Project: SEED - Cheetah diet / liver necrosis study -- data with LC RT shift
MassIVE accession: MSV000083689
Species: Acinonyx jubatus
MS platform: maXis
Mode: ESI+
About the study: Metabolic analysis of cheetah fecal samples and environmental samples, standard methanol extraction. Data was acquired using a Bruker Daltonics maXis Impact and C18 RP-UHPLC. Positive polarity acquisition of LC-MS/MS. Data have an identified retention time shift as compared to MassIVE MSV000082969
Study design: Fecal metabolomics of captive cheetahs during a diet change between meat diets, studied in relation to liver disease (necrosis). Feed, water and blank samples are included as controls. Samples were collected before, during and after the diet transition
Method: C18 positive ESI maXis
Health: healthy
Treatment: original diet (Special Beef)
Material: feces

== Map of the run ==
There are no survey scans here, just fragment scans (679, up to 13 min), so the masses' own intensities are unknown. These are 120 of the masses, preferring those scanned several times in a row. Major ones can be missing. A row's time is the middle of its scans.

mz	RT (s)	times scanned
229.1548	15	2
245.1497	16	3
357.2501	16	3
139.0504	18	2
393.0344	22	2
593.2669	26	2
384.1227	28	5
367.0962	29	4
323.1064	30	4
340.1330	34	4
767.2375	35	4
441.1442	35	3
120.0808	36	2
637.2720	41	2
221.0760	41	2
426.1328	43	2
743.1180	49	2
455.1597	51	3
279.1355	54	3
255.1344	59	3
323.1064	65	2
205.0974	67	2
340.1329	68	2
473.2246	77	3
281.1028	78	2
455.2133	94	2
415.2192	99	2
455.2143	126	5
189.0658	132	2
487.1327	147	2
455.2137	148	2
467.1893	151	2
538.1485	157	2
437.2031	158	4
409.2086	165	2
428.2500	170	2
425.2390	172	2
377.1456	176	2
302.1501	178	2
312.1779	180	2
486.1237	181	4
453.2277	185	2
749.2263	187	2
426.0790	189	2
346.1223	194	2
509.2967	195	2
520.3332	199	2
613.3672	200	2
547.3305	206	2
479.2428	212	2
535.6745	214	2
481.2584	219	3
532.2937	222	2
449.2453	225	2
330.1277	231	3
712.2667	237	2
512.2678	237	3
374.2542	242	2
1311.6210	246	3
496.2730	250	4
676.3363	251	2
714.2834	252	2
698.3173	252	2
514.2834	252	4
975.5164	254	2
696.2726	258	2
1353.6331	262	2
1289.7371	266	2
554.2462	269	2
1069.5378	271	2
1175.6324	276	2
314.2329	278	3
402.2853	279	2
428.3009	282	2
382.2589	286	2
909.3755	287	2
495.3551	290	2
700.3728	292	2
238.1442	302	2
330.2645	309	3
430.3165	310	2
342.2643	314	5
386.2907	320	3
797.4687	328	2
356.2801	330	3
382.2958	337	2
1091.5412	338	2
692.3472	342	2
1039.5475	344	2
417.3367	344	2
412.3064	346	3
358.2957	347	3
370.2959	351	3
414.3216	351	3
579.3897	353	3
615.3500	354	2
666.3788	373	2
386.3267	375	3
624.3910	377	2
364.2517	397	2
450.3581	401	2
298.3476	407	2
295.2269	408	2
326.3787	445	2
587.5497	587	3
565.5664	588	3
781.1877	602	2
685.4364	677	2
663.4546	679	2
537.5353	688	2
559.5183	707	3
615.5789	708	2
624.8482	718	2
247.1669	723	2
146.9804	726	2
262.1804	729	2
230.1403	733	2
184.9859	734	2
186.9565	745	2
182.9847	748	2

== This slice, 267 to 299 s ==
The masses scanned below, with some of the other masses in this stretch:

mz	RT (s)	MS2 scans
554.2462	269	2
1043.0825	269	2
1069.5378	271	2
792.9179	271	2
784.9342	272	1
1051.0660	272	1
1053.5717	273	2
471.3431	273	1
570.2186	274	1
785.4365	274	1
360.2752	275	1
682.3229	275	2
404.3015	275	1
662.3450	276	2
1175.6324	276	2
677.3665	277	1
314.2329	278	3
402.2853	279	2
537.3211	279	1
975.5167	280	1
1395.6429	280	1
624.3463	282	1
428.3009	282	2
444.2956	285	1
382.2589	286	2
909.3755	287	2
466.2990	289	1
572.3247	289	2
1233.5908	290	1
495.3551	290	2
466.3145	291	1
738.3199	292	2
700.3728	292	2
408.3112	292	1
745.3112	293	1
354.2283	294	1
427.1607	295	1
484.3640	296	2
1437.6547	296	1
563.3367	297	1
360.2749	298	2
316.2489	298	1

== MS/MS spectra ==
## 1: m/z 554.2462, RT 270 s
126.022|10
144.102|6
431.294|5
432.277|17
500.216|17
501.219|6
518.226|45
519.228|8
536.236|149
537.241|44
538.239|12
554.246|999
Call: Mass differences fit H2O to 536.236, 2 H2O to 518.226, 3 H2O to 500.216.

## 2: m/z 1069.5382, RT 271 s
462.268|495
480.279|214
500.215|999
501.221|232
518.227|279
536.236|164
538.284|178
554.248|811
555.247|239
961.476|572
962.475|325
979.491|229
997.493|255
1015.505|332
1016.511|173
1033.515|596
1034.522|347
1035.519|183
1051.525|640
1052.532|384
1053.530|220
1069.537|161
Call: Mass differences fit H2O to 1051.525, 2 H2O to 1033.515, 3 H2O to 1015.505.

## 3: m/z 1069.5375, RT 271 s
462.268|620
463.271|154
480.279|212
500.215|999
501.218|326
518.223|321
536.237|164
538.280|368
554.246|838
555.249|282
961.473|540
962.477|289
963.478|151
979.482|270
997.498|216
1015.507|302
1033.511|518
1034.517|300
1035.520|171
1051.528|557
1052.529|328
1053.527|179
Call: Mass differences fit H2O to 1051.528, 3 H2O to 1015.507.

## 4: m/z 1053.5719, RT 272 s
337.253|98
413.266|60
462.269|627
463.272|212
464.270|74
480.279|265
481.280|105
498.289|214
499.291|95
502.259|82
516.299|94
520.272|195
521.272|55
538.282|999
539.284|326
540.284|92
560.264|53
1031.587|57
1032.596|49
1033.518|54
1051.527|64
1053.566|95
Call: Composition C52H90N2NaO14S2+; not identified further. Some main peaks are unassigned, so the spectrum may be mixed.

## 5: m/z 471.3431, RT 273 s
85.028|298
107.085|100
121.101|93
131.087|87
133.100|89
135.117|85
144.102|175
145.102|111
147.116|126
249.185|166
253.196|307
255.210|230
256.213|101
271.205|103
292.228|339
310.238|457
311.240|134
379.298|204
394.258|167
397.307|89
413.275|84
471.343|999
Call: By mass alone: 147.116 C11H15+, 144.102 C7H14NO2+, 135.117 C10H15+, 121.101 C9H13+, 107.085 C8H11+, 85.028 C4H5O2+.

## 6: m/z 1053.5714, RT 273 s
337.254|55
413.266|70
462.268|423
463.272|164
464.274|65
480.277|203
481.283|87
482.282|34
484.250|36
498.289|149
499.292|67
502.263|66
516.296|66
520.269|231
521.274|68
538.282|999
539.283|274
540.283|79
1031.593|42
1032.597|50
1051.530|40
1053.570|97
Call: Composition C52H90N2NaO14S2+; not identified further. Some main peaks are unassigned, so the spectrum may be mixed.

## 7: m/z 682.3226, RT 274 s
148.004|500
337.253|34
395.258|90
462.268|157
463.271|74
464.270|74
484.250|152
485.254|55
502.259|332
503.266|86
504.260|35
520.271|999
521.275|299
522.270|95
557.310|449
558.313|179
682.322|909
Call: Ion C32H53NNaO11S+, likely [M+Na]+ of C32H53NO11S; structure open. Confidence 0.89.
Peaks: 682.322 C32H53NNaO11S+ precursor; 557.310 C30H46NaO8+; 520.271 C26H43NNaO6S+; 502.259 C26H41NNaO5S+; 484.250 C26H39NNaO4S+; 464.270 C22H42NO7S+; 395.258 C21H40NaO3S+; 148.004 C2H7NNaO3S+
Candidates for C32H53NO11S [M+Na]+, with the chance of each: CC(CCC(=O)NCCS(=O)(=O)O)C1CCC2C3C(=O)CC4CC(OC5OC(CO)C(O)C(O)C5O)CCC4(C)C3CCC12C (in silico) (0.14); CC(CCC(=O)NCCS(=O)(=O)O)C1CCC2C3C(OC4OC(CO)C(O)C(O)C4O)CC4CC(=O)CCC4(C)C3CCC12C (in silico) (0.04); none of these (0.82)

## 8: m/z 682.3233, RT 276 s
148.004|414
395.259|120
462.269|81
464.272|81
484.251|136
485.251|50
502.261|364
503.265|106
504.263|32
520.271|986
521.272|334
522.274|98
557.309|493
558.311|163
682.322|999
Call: Ion C32H53NNaO11S+, likely [M+Na]+ of C32H53NO11S; structure open. Confidence 0.89.
Peaks: 682.322 C32H53NNaO11S+ precursor; 557.309 C30H46NaO8+; 520.271 C26H43NNaO6S+; 502.261 C26H41NNaO5S+; 395.259 C21H40NaO3S+; 148.004 C2H7NNaO3S+
Candidates for C32H53NO11S [M+Na]+, with the chance of each: CC(CCC(=O)NCCS(=O)(=O)O)C1CCC2C3C(=O)CC4CC(OC5OC(CO)C(O)C(O)C5O)CCC4(C)C3CCC12C (in silico) (0.14); CC(CCC(=O)NCCS(=O)(=O)O)C1CCC2C3C(OC4OC(CO)C(O)C(O)C4O)CC4CC(=O)CCC4(C)C3CCC12C (in silico) (0.04); none of these (0.82)

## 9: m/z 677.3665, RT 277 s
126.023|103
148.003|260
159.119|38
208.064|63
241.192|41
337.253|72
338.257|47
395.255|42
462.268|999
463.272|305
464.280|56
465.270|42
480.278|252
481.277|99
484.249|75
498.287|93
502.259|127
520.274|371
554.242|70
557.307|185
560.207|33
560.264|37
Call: Appears at about the same time as scan 7, and together they fit one molecule, C32H53NO11S, as [M+Na]+ there and [M+NH4]+ here. So this ion is probably C32H57N2O11S+.

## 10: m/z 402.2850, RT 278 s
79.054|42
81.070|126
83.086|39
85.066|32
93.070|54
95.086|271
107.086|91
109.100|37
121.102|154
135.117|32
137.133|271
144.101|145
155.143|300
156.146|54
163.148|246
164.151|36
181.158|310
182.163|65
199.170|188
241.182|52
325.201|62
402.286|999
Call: Ion C21H40NO6+, likely [M+H]+ of C21H39NO6; structure open. Confidence 0.89.
Peaks: 402.286 C21H40NO6+ precursor; 325.201 C18H29O5+; 199.170 C12H23O2+; 181.158 C12H21O+; 163.148 C12H19+; 155.143 C10H19O+; 144.101 C7H14NO2+; 137.133 C10H17+; 135.117 C10H15+; 121.102 C9H13+; 107.086 C8H11+; 95.086 C7H11+; 93.070 C7H9+; 85.066 C5H9O+; 83.086 C6H11+; 81.070 C6H9+; 79.054 C6H7+

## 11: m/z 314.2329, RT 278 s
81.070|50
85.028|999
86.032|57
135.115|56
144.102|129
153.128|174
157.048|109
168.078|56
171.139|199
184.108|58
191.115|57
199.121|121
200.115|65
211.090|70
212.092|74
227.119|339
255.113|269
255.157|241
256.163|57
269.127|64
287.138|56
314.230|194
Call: Composition C17H32NO4+; not identified further. A better scan would help confirm this. Confidence 0.98.
Peaks: 314.230 C17H32NO4+ precursor; 171.139 C10H19O2+; 153.128 C10H17O+; 144.102 C7H14NO2+; 85.028 C4H5O2+; 81.070 C6H9+

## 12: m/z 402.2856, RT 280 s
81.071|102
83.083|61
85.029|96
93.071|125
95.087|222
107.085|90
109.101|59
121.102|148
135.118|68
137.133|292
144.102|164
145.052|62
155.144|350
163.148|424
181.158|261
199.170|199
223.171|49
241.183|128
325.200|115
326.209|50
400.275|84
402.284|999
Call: Ion C21H40NO6+, likely [M+H]+ of C21H39NO6; structure open. Confidence 0.88.
Peaks: 402.284 C21H40NO6+ precursor; 326.209 C18H30O5+•; 325.200 C18H29O5+; 199.170 C12H23O2+; 181.158 C12H21O+; 163.148 C12H19+; 145.052 C9H7NO+•; 144.102 C7H14NO2+; 137.133 C10H17+; 135.118 C10H15+; 121.102 C9H13+; 109.101 C8H13+; 107.085 C8H11+; 85.029 C4H5O2+

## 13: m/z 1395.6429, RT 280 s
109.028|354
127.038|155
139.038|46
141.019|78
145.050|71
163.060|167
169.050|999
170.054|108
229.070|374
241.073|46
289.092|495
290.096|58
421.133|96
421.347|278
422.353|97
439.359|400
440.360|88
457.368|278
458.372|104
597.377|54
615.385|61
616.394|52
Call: Tentative composition C70H95N10O16S2+. Another ion of the same compound would help confirm this. Confidence 0.58.
Peaks: 141.019 C6H5O4+; 139.038 C7H7O3+; 127.038 C6H7O3+; 109.028 C6H5O2+

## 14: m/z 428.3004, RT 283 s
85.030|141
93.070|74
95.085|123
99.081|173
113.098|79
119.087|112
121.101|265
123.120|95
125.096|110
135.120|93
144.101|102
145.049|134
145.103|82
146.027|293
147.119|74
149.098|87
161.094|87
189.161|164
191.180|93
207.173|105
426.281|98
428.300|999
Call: Tentative composition C23H42NO6+.

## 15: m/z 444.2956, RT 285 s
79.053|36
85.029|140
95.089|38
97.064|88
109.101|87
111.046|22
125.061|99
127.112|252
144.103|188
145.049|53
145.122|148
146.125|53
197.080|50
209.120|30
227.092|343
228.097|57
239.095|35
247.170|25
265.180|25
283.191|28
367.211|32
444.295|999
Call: Tentative composition C23H42NO7+. Confidence 0.77.
Peaks: 444.295 C23H42NO7+ precursor; 367.211 C20H31O6+; 283.191 C16H27O4+; 265.180 C16H25O3+; 227.092 C11H15O5+; 145.122 C8H17O2+; 145.049 C6H9O4+; 144.103 C7H14NO2+; 127.112 C8H15O+; 109.101 C8H13+; 97.064 C6H9O+; 85.029 C4H5O2+

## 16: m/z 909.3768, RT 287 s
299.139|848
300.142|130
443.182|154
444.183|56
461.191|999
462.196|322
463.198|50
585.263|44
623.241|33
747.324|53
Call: Tentative composition C45H57N4O16+. Confidence 0.59.
Peaks: 747.324 C39H47N4O11+; 585.263 C22H41N4O14+; 443.182 C23H27N2O7+; 299.139 C17H19N2O3+

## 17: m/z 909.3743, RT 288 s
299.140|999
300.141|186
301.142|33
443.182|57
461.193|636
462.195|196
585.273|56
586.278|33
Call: [M+H]+ of C45H56N4O16; a weak lead is C=CC1=C(C)C(=Cc2[nH]c(Cc3[nH]c(C=C4NC(=O)C(C)=C4C=C)c(C)c3CCC(=O)OC3OC(CO)C(O)C(O)C3O)c(CCC(=O)OC3OC(CO)C(O)C(O)C3O)c2C)NC1=O or something close to it. Confidence 0.56.
Peaks: 461.193 C23H29N2O8+; 443.182 C23H27N2O7+; 299.140 C17H19N2O3+

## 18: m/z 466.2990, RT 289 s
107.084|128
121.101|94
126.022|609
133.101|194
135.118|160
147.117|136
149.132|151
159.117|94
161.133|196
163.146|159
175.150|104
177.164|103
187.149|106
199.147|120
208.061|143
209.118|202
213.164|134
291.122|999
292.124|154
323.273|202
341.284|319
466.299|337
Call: Composition C26H44NO4S+; not identified further. Confidence 1.00.
Peaks: 466.299 C26H44NO4S+ precursor; 341.284 C24H37O+; 323.273 C24H35+; 213.164 C16H21+; 209.118 C12H17O3+; 208.061 C10H10NO4+; 187.149 C14H19+; 177.164 C13H21+; 161.133 C12H17+; 159.117 C12H15+; 149.132 C11H17+; 147.117 C11H15+; 135.118 C10H15+; 133.101 C10H13+; 126.022 C2H8NO3S+; 121.101 C9H13+

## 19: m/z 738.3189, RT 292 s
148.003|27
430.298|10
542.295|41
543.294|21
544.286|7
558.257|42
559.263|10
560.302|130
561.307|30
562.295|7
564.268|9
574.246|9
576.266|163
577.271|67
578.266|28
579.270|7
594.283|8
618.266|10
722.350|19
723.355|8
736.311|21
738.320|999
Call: Mass differences fit C6H10O5 to 576.266, C6H12O6 to 558.257.

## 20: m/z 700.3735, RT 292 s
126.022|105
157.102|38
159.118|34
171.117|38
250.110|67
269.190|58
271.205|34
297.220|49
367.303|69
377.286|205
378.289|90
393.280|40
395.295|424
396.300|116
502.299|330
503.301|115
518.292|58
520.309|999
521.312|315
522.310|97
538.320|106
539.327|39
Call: Tentative formulas, best first: C42H49F3N3O3+, score 0.84. If right, neutral C42H48F3N3O3, [M+H]+.

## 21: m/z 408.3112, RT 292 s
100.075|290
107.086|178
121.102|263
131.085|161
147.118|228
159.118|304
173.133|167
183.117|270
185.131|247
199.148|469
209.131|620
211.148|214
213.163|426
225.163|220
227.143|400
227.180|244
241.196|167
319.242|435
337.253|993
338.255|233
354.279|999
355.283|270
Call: Ion C24H42NO4+, likely [M+H]+ of C24H41NO4; structure open. Confidence 0.90. Likely class: Steroids and steroid derivatives.
Peaks: 354.279 C24H36NO+ loss of 3 H2O; 337.253 C24H33O+; 319.242 C24H31+; 213.163 C16H21+; 211.148 C16H19+; 199.148 C15H19+; 183.117 C14H15+; 173.133 C13H17+; 131.085 C10H11+; 107.086 C8H11+; 100.075 C5H10NO+
Candidates for C24H41NO4 [M+H]+, with the chance of each: CC(CCC(N)=O)C1CCC2C3C(O)CC4CC(O)CCC4(C)C3CC(O)C12C (0.45); CC(CCC(=O)O)C1CCC2C3C(O)CC4CC(N)CCC4(C)C3CC(O)C12C (0.05); none of these (0.50)

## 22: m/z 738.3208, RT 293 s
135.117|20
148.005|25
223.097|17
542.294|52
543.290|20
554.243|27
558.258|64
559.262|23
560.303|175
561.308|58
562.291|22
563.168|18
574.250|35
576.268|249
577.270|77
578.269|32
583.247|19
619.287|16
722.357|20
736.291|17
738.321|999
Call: Mass differences fit C6H10O5 to 576.268, C6H12O6 to 558.258. By mass alone: 135.117 C10H15+.

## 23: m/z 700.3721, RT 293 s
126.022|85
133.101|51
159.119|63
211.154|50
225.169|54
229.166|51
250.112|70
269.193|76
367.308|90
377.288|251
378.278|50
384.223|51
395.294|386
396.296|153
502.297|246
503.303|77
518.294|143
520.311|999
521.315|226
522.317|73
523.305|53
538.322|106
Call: Tentative formulas, best first: C35H58NO11S+, score 0.14. Mass differences fit C6H12O6 to 520.311. By mass alone: 133.101 C10H13+.

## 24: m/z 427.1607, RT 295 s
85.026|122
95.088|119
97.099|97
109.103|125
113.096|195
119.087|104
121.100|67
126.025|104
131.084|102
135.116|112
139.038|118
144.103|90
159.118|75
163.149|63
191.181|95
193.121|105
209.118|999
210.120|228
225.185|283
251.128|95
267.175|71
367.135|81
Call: Tentative composition C20H27O10+. Confidence 0.80.
Peaks: 251.128 C14H19O4+; 209.118 C12H17O3+; 163.149 C12H19+; 139.038 C7H7O3+; 135.116 C10H15+; 121.100 C9H13+; 119.087 C9H11+; 113.096 C7H13O+
Candidates for C20H26O10 [M+H]+, with the chance of each: O=C(C=CCCCCCCC=CC(=O)OCC1COC(=O)O1)OCC1COC(=O)O1 (0.10); none of these (0.90)

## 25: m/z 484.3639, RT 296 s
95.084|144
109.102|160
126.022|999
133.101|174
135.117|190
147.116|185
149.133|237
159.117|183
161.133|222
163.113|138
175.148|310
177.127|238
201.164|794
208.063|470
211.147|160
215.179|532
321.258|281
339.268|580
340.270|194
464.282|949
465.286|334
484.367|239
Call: Tentative composition C27H50NO6+. A better scan would help confirm this. Confidence 0.75.
Peaks: 484.367 C27H50NO6+ precursor; 339.268 C24H35O+; 321.258 C24H33+; 215.179 C16H23+; 201.164 C15H21+; 177.127 C12H17O+; 175.148 C13H19+; 163.113 C11H15O+; 161.133 C12H17+; 159.117 C12H15+; 149.133 C11H17+; 147.116 C11H15+; 135.117 C10H15+; 133.101 C10H13+; 109.102 C8H13+

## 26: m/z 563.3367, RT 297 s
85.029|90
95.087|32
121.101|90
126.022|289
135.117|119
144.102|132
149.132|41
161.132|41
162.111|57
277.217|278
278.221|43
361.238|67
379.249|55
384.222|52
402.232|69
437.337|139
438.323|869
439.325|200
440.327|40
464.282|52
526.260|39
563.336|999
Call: Tentative composition C27H51N2O8S+. Confidence 0.72.
Peaks: 563.336 C27H51N2O8S+ precursor; 464.282 C26H42NO4S+; 438.323 C25H44NO5+; 437.337 C25H45N2O4+; 402.232 C20H36NO5S+; 384.222 C20H34NO4S+; 379.249 C22H35O5+; 277.217 C18H29O2+; 161.132 C12H17+; 149.132 C11H17+; 144.102 C7H14NO2+; 135.117 C10H15+; 126.022 C2H8NO3S+; 121.101 C9H13+; 85.029 C4H5O2+
Candidates for C27H50N2O8S [M+H]+, with the chance of each: C[N+](C)(C)CC(CC(=O)[O-])OC(=O)CCCCCCCC=CCCCCCCCC(=O)NCCS(=O)(=O)O (in silico) (0.18); none of these (0.82)

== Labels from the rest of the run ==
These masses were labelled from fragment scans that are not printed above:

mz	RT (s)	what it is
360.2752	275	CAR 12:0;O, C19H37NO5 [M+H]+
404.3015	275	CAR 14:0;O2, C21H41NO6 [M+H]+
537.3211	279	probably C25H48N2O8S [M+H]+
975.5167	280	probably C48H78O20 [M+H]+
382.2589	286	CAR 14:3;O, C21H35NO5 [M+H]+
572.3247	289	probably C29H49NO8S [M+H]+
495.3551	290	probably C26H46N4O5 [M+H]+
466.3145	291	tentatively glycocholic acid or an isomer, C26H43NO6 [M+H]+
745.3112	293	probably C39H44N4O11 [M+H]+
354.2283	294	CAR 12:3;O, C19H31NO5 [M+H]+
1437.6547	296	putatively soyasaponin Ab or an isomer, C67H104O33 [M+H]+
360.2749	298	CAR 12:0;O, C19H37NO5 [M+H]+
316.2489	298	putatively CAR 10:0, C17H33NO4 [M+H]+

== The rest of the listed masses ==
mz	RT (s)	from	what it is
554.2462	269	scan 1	unlabelled
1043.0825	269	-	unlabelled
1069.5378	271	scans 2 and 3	unlabelled
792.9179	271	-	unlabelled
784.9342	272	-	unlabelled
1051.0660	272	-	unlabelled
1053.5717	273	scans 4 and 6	probably C52H90N2NaO14S2+ (the spectrum may be mixed)
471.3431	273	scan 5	unlabelled
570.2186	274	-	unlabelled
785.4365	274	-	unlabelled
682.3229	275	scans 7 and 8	probably C32H53NO11S [M+Na]+
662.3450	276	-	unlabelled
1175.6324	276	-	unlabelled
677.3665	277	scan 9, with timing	probably [M+NH4]+ of the molecule that gives 682.3229 (C32H53NO11S)
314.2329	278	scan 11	probably C17H32NO4+
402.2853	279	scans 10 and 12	probably C21H39NO6 [M+H]+
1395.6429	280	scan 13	tentatively C70H95N10O16S2+
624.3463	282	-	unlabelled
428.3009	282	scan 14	tentatively C23H42NO6+
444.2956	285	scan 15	tentatively C23H42NO7+
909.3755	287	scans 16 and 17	tentatively C=CC1=C(C)C(=Cc2[nH]c(Cc3[nH]c(C=C4NC(=O)C(C)=C4C=C)c(C)c3CCC(=O)OC3OC(CO)C(O)C(O)C3O)c(CCC(=O)OC3OC(CO)C(O)C(O)C3O)c2C)NC1=O or an isomer, C45H56N4O16 [M+H]+
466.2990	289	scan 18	C26H44NO4S+
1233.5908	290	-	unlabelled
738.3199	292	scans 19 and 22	unlabelled
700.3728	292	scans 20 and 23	unlabelled
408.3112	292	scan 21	probably C24H41NO4 [M+H]+
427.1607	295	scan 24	tentatively C20H27O10+
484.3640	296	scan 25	tentatively C27H50NO6+
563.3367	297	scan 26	tentatively C27H51N2O8S+

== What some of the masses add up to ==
- At 275 s, 2 masses probably come from one molecule, C32H53NO11S: 682.3229 [M+Na]+ and 677.3665 [M+NH4]+.